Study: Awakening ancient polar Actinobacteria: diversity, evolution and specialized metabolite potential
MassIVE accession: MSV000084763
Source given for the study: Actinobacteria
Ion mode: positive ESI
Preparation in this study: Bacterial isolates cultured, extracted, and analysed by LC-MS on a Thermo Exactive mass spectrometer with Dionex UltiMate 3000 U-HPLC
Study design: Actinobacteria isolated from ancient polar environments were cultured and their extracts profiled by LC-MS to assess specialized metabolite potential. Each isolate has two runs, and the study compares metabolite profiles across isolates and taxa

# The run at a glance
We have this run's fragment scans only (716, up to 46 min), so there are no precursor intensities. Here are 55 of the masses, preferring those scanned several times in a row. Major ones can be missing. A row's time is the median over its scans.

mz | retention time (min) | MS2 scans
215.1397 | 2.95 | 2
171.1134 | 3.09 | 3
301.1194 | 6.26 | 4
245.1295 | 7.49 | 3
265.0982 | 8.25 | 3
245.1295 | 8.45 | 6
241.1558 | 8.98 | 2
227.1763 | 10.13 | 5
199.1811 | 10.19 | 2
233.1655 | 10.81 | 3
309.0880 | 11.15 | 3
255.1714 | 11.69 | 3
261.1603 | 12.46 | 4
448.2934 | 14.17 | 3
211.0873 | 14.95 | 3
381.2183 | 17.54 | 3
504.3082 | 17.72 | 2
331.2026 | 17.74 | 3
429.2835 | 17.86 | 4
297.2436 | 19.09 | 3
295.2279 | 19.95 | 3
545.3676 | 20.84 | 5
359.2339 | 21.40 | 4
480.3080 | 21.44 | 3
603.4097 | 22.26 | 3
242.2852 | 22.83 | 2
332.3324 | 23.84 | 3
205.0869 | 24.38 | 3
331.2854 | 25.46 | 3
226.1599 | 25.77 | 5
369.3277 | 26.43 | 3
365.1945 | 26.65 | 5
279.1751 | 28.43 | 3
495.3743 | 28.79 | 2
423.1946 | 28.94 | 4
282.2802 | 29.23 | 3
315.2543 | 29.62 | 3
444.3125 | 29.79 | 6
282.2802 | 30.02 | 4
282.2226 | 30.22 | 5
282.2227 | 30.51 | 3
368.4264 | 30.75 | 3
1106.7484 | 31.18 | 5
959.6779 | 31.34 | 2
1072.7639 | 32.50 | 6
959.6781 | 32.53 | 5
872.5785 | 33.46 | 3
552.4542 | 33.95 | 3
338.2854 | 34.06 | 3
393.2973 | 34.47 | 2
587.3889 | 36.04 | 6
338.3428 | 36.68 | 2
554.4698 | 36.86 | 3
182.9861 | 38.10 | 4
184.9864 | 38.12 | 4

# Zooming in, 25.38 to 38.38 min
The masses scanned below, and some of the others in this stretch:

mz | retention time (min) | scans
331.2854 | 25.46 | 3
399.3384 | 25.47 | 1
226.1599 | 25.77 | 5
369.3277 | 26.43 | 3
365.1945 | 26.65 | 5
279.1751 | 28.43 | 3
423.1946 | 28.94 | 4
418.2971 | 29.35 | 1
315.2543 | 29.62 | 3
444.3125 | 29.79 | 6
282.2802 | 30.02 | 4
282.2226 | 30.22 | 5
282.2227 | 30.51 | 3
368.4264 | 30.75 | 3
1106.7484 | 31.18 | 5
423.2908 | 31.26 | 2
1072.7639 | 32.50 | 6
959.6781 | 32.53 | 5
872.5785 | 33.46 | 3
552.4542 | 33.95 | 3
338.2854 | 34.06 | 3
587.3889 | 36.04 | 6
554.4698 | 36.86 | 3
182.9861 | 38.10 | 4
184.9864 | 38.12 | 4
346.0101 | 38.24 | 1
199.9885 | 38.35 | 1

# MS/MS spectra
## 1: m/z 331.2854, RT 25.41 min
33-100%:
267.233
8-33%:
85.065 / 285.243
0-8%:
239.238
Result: Ion formula C19H39O4+; adduct and structure open.
Peak formulas, by exact mass: 85.065 C5H9O+; 239.238 C16H31O+ loss of C3H8O3; 267.233 C17H31O2+; 285.243 C17H33O3+ loss of C2H6O

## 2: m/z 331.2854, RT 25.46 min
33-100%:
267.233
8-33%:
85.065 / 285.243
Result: Ion formula C19H39O4+; adduct and structure open.
Peak formulas, by exact mass: 85.065 C5H9O+; 267.233 C17H31O2+; 285.243 C17H33O3+ loss of C2H6O

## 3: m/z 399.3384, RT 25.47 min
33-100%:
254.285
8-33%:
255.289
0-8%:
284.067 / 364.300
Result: Ion formula probably C26H43N2O+.
Peak formulas, by exact mass: 254.285 C17H36N+ loss of C9H7NO; 364.300 C26H38N+ loss of H2O + NH3
Ranked candidates for C26H42N2O [M+H]+: N-Palmitoyltryptamine, CCCCCCCCCCCCCCCC(=O)NCCc1c[nH]c2ccccc12: 0.18; none of these: 0.82

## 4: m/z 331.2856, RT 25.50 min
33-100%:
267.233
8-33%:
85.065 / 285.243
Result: Ion formula C19H39O4+; adduct and structure open.
Peak formulas, by exact mass: 85.065 C5H9O+; 267.233 C17H31O2+; 285.243 C17H33O3+ loss of C2H6O

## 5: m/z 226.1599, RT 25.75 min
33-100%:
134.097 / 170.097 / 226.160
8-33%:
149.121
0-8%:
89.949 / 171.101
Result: Ion formula C16H20N+; adduct and structure open.
Peak formulas, by exact mass: 134.097 C9H12N+ loss of C7H8; 149.121 C10H15N+•; 170.097 C12H12N+ loss of C4H8; 226.160 precursor

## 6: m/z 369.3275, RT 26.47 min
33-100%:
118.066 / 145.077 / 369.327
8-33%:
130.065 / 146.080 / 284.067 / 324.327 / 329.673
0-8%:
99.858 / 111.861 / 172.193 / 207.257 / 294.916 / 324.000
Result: Ion formula probably C25H41N2+.
Peak formulas, by exact mass: 118.066 C8H8N+; 130.065 C9H8N+; 145.077 C9H9N2+; 369.327 precursor

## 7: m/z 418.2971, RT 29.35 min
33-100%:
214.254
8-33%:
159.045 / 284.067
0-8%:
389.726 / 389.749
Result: Ion formula probably C25H40NO4+.
Peak formulas, by exact mass: 159.045 C10H7O2+; 214.254 C14H32N+
Ranked candidates for C25H36O4 [M+NH4]+: Lenabasum, CCCCCCC(C)(C)c1cc(O)c2c(c1)OC(C)(C)C1CC=C(C(=O)O)CC21: 0.11; none of these: 0.89

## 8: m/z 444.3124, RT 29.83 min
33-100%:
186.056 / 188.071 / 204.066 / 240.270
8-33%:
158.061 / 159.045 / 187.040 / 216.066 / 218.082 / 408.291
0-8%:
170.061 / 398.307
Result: Ion formula C27H42NO4+; adduct and structure open.
Peak formulas, by exact mass: 158.061 C10H8NO+; 159.045 C10H7O2+; 170.061 C11H8NO+; 186.056 C11H8NO2+; 187.040 C11H7O3+; 188.071 C11H10NO2+; 204.066 C11H10NO3+; 216.066 C12H10NO3+; 218.082 C12H12NO3+; 240.270 C16H34N+; 398.307 C26H40NO2+ loss of CH2O2; 408.291 C27H38NO2+ loss of 2 H2O

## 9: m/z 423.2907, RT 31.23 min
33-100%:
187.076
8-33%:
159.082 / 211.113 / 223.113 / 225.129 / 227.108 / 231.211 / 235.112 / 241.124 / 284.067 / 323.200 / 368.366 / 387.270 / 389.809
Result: Ion formula C28H39O3+; adduct and structure open.
Peak formulas, by exact mass: 187.076 C12H11O2+; 211.113 C15H15O+; 223.113 C16H15O+; 225.129 C16H17O+ loss of C12H22O2; 227.108 C15H15O2+ loss of C13H24O; 231.211 C17H27+ loss of C11H12O3; 235.112 C17H15O+ loss of C11H24O2; 241.124 C16H17O2+ loss of C12H22O; 323.200 C22H27O2+ loss of C6H12O; 387.270 C28H35O+ loss of 2 H2O

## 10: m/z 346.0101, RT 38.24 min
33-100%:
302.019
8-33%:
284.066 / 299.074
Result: Mass differences fit CO2 to 302.019. Tentative formulas, best first: C13H10NNaO7P+ 0.66; C8H14NO10P2+ 0.15. If right, neutral C13H10NO7P, [M+Na]+.

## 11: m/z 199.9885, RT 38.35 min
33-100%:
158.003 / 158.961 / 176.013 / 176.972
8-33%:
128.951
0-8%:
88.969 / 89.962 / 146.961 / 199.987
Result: Reads as inorganic or metal-containing ion.

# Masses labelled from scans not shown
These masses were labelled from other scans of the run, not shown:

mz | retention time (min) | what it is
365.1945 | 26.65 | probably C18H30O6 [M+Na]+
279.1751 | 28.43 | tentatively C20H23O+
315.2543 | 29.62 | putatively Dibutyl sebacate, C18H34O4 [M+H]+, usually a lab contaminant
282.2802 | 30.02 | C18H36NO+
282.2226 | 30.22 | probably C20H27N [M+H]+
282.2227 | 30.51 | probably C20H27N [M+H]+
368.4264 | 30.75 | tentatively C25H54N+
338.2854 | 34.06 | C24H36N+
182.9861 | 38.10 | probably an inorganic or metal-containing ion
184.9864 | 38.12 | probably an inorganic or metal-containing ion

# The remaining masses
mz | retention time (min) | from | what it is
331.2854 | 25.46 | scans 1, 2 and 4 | C19H39O4+
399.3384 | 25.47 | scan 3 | tentatively C26H43N2O+
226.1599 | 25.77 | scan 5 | C16H20N+
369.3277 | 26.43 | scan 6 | tentatively C25H41N2+
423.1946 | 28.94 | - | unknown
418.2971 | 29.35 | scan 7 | tentatively C25H40NO4+
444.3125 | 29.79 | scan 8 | C27H42NO4+
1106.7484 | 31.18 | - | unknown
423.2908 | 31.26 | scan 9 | C28H39O3+
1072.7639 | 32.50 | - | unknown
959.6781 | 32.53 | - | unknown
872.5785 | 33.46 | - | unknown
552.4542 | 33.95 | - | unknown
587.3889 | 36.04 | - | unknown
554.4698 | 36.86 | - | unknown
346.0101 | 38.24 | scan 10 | unknown
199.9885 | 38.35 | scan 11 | probably an inorganic or metal-containing ion